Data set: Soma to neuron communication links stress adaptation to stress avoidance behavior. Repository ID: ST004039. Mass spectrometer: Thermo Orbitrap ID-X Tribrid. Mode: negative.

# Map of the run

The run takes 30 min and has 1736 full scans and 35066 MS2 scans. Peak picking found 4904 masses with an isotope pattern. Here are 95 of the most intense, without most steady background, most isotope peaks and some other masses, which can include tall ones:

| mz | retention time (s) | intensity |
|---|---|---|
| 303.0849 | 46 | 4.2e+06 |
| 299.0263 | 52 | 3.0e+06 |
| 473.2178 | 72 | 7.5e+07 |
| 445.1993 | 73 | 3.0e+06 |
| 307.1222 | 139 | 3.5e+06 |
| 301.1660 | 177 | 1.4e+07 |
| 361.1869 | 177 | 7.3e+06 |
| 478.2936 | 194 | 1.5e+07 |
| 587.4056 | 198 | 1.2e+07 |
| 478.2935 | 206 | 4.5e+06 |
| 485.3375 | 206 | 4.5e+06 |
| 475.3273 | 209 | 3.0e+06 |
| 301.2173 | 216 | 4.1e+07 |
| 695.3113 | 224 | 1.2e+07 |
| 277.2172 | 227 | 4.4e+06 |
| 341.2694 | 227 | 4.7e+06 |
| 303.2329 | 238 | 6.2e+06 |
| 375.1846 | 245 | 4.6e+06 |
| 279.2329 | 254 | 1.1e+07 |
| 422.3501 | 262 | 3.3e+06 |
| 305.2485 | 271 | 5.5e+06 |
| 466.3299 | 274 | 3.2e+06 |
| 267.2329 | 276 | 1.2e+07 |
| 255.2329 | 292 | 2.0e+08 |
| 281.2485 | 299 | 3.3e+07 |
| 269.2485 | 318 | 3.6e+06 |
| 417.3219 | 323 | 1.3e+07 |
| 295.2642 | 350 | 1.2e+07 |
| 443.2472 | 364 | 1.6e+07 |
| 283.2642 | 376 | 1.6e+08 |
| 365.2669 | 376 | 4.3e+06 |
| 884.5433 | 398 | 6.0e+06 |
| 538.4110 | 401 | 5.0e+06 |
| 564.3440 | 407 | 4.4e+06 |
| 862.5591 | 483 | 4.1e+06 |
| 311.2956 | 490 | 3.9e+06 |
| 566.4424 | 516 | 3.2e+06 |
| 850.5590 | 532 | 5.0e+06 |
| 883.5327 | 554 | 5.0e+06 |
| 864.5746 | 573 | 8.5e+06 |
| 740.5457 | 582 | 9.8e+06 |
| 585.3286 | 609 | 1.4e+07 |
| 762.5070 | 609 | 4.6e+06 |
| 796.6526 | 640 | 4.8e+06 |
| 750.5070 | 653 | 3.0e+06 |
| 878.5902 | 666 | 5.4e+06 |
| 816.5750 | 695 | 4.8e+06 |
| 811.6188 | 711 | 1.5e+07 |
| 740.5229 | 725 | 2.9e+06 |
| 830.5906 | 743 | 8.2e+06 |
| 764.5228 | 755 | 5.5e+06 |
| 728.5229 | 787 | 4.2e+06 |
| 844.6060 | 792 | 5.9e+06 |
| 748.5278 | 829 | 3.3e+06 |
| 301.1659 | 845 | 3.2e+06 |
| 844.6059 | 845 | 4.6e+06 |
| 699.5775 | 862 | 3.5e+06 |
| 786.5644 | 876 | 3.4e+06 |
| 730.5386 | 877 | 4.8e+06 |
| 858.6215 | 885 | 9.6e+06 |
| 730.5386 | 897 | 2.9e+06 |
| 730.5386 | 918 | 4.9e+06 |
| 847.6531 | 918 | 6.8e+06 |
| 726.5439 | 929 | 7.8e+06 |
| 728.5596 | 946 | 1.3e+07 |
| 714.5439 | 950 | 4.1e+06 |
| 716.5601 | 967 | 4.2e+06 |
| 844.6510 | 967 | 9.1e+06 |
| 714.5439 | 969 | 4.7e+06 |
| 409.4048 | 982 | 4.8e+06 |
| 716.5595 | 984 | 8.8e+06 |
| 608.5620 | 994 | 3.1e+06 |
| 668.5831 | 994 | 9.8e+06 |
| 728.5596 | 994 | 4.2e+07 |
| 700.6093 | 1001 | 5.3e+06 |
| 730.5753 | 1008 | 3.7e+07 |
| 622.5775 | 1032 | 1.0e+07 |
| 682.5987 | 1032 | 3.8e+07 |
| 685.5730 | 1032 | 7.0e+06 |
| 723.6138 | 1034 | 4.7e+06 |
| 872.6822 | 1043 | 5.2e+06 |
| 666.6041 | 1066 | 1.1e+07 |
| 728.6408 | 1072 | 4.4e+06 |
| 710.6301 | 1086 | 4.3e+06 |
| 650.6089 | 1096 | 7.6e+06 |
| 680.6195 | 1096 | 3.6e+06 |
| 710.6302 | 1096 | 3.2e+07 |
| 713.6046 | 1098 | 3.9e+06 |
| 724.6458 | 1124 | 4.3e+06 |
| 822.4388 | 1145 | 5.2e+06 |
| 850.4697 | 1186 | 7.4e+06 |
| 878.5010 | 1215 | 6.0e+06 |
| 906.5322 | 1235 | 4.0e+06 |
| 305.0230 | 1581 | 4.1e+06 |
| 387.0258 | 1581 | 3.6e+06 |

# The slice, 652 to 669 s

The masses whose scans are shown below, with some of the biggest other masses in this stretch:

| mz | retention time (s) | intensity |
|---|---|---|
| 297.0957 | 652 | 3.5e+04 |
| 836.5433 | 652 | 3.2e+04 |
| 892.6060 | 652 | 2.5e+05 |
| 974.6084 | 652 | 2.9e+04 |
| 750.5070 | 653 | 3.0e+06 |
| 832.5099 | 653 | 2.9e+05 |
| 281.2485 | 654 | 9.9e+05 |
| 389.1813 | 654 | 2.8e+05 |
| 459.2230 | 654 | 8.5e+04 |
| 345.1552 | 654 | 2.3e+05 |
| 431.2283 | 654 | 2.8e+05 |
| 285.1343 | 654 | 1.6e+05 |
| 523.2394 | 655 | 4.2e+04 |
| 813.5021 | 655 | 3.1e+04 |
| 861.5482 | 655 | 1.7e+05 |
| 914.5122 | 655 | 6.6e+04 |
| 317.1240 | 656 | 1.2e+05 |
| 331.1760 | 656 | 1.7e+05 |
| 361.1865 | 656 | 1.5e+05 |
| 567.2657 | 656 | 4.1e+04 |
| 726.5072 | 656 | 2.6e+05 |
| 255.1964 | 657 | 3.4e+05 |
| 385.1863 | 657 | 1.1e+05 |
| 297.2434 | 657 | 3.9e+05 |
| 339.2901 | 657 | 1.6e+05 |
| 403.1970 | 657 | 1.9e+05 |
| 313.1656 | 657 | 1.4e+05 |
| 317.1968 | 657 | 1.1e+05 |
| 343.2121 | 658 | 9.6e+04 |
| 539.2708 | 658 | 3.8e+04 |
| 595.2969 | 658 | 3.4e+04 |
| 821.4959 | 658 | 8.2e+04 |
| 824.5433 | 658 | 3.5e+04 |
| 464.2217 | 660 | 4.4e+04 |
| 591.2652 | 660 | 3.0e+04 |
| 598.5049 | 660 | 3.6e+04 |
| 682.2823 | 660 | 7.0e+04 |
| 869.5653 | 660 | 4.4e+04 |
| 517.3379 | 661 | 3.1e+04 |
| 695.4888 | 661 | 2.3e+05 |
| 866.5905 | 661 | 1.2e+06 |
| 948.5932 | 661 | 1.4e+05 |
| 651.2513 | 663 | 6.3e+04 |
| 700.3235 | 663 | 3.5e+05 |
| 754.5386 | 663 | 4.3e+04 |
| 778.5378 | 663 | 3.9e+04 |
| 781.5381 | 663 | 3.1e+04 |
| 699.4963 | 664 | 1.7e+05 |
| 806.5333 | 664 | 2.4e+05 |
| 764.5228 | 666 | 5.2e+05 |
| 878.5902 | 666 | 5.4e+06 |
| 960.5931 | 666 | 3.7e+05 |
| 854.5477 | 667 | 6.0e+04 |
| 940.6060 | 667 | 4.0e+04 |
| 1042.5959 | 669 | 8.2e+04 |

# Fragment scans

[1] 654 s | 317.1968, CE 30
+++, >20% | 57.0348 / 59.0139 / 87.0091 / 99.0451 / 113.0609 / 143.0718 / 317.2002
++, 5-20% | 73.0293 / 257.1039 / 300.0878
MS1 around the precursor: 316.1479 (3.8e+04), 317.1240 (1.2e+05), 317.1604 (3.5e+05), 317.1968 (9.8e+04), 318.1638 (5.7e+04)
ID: The ion is C16H29O6-. (p = 0.98).
Peaks: 317.2002 C16H29O6- (precursor); 143.0718 C7H11O3-; 113.0609 C6H9O2-; 99.0451 C5H7O2-; 87.0091 C3H3O3-; 73.0293 C3H5O2-; 59.0139 C2H3O2-; 57.0348 C3H5O-

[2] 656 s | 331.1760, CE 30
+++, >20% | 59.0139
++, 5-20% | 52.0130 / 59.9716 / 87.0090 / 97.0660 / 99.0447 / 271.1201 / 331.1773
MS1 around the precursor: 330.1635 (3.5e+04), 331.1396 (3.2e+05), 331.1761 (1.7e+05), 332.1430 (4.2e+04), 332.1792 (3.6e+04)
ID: The ion is C16H27O7-. (p = 0.98).
Peaks: 331.1773 C16H27O7- (precursor); 99.0447 C5H7O2-; 97.0660 C6H9O-; 87.0090 C3H3O3-; 59.0139 C2H3O2-

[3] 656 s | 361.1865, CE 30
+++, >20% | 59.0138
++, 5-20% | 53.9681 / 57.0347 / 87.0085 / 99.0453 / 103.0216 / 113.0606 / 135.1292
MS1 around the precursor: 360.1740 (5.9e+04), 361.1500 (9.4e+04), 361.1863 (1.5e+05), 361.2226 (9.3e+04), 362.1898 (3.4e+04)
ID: The ion is C17H29O8-. (p = 1.00).
Peaks: 113.0606 C6H9O2-; 99.0453 C5H7O2-; 87.0085 C3H3O3-; 59.0138 C2H3O2-; 57.0347 C3H5O-

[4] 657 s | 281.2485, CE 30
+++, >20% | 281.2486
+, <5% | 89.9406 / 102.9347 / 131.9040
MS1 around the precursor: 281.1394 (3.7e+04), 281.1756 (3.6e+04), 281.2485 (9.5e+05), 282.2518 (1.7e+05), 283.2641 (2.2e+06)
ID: Ion formula probably C18H33O2-. Possibly formed in the source.

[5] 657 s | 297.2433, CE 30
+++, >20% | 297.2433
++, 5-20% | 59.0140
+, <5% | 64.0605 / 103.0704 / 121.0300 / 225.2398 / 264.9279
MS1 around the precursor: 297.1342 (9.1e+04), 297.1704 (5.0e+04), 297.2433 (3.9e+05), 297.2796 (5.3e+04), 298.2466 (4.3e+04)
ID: Ion formula probably C18H33O3-.

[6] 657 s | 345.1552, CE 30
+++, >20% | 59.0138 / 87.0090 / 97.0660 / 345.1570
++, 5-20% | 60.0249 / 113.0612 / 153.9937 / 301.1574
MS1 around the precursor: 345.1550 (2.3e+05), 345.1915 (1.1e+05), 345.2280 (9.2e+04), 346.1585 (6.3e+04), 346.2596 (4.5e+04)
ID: Ion formula probably C16H25O8-. (p = 0.81).
Peaks: 345.1570 C16H25O8- (precursor); 113.0612 C6H9O2-; 97.0660 C6H9O-; 87.0090 C3H3O3-; 59.0138 C2H3O2-

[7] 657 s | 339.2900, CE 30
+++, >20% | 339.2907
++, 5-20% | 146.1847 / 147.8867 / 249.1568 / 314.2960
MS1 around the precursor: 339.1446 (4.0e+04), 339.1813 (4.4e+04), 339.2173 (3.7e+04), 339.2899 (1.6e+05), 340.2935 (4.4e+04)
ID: Ion formula probably C21H39O3-. The spectrum may be mixed.

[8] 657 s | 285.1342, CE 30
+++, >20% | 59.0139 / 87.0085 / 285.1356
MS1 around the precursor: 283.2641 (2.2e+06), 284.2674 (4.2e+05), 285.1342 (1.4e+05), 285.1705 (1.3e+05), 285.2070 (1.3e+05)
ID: The ion is C14H21O6-. (p = 0.98).
Peaks: 285.1356 C14H21O6- (precursor); 87.0085 C3H3O3-; 59.0139 C2H3O2-

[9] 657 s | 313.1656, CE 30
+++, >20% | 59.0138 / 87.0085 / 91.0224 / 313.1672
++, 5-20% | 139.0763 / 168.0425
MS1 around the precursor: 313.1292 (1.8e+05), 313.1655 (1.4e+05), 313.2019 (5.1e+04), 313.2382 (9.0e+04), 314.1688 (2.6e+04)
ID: Ion formula probably C16H25O6-. (p = 0.71) The spectrum may be mixed.
Peaks: 313.1672 C16H25O6- (precursor); 168.0425 C8H8O4-•; 139.0763 C8H11O2-; 87.0085 C3H3O3-; 59.0138 C2H3O2-

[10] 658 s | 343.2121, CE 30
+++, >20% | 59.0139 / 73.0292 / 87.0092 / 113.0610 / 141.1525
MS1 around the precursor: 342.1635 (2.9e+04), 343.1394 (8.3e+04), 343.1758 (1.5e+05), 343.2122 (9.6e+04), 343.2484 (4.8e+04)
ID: The ion is C18H31O6-. (p = 0.99).
Peaks: 113.0610 C6H9O2-; 87.0092 C3H3O3-; 73.0292 C3H5O2-; 59.0139 C2H3O2-

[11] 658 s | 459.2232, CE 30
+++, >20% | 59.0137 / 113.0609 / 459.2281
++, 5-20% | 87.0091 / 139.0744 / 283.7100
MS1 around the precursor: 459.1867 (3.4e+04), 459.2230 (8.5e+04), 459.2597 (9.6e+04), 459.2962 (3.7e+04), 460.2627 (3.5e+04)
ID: Ion formula probably C22H35O10-. This scan alone may not settle the call. (p = 0.71) The spectrum may be mixed.
Peaks: 459.2281 C22H35O10- (precursor); 113.0609 C6H9O2-; 87.0091 C3H3O3-; 59.0137 C2H3O2-

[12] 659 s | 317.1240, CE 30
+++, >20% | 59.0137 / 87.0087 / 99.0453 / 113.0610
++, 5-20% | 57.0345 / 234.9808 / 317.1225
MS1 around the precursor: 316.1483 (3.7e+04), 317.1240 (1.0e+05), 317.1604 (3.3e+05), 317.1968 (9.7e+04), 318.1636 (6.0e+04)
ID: Ion formula probably C14H21O8-. (p = 0.57) The spectrum may be mixed.
Peaks: 317.1225 C14H21O8- (precursor); 113.0610 C6H9O2-; 99.0453 C5H7O2-; 87.0087 C3H3O3-; 59.0137 C2H3O2-; 57.0345 C3H5O-

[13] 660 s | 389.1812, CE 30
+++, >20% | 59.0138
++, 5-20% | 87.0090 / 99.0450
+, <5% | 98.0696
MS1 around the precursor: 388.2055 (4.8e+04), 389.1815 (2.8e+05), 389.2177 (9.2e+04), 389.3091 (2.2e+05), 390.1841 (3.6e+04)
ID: The ion is C18H29O9-. (p = 0.98).
Peaks: 99.0450 C5H7O2-; 87.0090 C3H3O3-; 59.0138 C2H3O2-

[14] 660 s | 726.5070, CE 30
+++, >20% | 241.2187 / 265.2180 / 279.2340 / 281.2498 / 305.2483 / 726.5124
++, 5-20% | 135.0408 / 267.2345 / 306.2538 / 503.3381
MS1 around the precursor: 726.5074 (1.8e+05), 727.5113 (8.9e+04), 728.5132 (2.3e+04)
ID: Ion formula probably C40H73NO8P-.
Peaks: 726.5124 C40H73NO8P- (precursor); 305.2483 C20H33O2-; 265.2180 C17H29O2-

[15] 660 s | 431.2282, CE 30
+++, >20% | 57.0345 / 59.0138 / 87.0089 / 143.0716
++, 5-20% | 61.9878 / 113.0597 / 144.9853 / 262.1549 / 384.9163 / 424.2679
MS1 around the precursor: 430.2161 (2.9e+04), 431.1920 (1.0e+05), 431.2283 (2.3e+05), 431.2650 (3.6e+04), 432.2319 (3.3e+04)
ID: The ion is C21H35O9-. (p = 0.95).
Peaks: 143.0716 C7H11O3-; 87.0089 C3H3O3-; 59.0138 C2H3O2-; 57.0345 C3H5O-

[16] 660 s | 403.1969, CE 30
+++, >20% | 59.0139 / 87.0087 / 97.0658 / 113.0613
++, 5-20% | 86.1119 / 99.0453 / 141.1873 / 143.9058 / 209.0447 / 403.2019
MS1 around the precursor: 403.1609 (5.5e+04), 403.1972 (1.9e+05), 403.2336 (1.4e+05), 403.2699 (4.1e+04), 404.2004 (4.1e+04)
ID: The ion is C19H31O9-. (p = 1.00).
Peaks: 403.2019 C19H31O9- (precursor); 209.0447 C10H9O5-; 113.0613 C6H9O2-; 99.0453 C5H7O2-; 97.0658 C6H9O-; 87.0087 C3H3O3-; 59.0139 C2H3O2-

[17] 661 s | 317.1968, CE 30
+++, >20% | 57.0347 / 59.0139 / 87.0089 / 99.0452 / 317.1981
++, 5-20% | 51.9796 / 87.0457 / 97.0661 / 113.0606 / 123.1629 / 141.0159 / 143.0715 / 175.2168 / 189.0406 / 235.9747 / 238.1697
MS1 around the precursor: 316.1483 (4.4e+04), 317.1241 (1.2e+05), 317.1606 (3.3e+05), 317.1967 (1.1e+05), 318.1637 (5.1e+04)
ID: The ion is C16H29O6-. (p = 0.98).
Peaks: 317.1981 C16H29O6- (precursor); 189.0406 C7H9O6-; 143.0715 C7H11O3-; 113.0606 C6H9O2-; 99.0452 C5H7O2-; 97.0661 C6H9O-; 87.0457 C4H7O2-; 87.0089 C3H3O3-; 59.0139 C2H3O2-; 57.0347 C3H5O-

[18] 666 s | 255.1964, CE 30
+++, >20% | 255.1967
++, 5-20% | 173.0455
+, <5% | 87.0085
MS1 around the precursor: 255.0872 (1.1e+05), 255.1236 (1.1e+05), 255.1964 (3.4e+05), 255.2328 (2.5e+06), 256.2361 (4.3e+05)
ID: Ion formula probably C15H27O3-. The spectrum may be mixed.

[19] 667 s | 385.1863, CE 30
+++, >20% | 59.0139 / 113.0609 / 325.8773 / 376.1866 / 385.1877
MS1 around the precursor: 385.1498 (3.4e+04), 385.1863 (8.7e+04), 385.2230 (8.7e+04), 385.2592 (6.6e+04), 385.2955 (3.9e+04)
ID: Ion formula probably C19H29O8-. (p = 0.87) The spectrum may be mixed.
Peaks: 385.1877 C19H29O8- (precursor); 113.0609 C6H9O2-; 59.0139 C2H3O2-

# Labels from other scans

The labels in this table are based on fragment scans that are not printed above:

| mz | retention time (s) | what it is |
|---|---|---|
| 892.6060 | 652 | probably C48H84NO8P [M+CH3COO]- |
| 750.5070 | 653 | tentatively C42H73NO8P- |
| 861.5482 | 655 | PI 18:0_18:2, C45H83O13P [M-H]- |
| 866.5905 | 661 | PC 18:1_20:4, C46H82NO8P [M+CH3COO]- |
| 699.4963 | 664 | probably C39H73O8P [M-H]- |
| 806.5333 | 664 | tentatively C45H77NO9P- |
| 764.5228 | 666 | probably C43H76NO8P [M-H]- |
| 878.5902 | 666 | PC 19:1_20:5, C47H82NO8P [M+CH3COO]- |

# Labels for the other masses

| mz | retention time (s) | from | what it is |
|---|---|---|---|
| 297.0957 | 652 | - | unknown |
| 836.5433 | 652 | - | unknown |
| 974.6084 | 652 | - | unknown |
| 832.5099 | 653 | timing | probably [M-H+CH3COONa]- of the molecule that gives 750.5070 (tentatively C42H74NO8P) |
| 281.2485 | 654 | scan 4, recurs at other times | tentatively C18H33O2- (perhaps background, or a peak's tail) |
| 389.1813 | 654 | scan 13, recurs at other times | C18H29O9- (perhaps background, or a peak's tail) |
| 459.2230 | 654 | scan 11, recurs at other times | tentatively C22H35O10- (the spectrum may be mixed) (perhaps background, or a peak's tail) |
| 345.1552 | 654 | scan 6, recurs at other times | tentatively C16H25O8- (perhaps background, or a peak's tail) |
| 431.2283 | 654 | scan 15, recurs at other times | C21H35O9- (perhaps background, or a peak's tail) |
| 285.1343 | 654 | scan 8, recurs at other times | C14H21O6- (perhaps background, or a peak's tail) |
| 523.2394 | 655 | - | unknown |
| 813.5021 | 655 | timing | probably [M+NO3]- of the molecule that gives 750.5070 (tentatively C42H74NO8P) |
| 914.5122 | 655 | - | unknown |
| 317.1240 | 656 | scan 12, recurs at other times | tentatively C14H21O8- (the spectrum may be mixed) (perhaps background, or a peak's tail) |
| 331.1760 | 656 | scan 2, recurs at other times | C16H27O7- (perhaps background, or a peak's tail) |
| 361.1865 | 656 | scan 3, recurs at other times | C17H29O8- (perhaps background, or a peak's tail) |
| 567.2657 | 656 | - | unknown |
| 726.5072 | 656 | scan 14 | tentatively C40H73NO8P- |
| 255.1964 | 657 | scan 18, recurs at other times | tentatively C15H27O3- (the spectrum may be mixed) (perhaps background, or a peak's tail) |
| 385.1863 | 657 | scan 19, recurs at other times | tentatively C19H29O8- (the spectrum may be mixed) (perhaps background, or a peak's tail) |
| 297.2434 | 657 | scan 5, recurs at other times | tentatively C18H33O3- (perhaps background, or a peak's tail) |
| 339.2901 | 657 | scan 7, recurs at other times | tentatively C21H39O3- (the spectrum may be mixed) (perhaps background, or a peak's tail) |
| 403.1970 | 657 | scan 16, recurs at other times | C19H31O9- (perhaps background, or a peak's tail) |
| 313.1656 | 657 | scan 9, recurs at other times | tentatively C16H25O6- (the spectrum may be mixed) (perhaps background, or a peak's tail) |
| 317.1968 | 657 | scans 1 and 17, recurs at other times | C16H29O6- (perhaps background, or a peak's tail) |
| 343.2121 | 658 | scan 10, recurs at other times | C18H31O6- (perhaps background, or a peak's tail) |
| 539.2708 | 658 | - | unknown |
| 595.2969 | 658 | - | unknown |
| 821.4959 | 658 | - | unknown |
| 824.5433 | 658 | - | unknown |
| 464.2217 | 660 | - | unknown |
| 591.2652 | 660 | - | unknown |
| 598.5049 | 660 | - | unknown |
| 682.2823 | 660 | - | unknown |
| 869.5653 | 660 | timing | probably [M+NO3]- of the molecule that gives 866.5905 (PC 18:1_20:4) |
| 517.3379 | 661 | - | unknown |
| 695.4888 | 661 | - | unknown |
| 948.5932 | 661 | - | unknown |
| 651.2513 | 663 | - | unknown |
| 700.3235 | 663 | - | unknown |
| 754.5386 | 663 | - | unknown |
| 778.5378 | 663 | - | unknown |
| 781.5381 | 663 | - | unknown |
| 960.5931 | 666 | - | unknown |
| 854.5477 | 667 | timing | probably [M+Cl]- of the molecule that gives 878.5902 (PC 19:1_20:5) |
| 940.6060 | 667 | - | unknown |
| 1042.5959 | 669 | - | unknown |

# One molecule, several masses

- At 653 s, 3 masses probably come from one molecule, C42H74NO8P: 750.5070 [M-H]-, 813.5021 [M+NO3]- and 832.5099 [M-H+CH3COONa]-.
- At 661 s, 2 masses probably come from one molecule, PC 18:1_20:4 (C46H82NO8P): 866.5905 [M+CH3COO]- and 869.5653 [M+NO3]-.
- At 666 s, 2 masses probably come from one molecule, PC 19:1_20:5 (C47H82NO8P): 878.5902 [M+CH3COO]- and 854.5477 [M+Cl]-.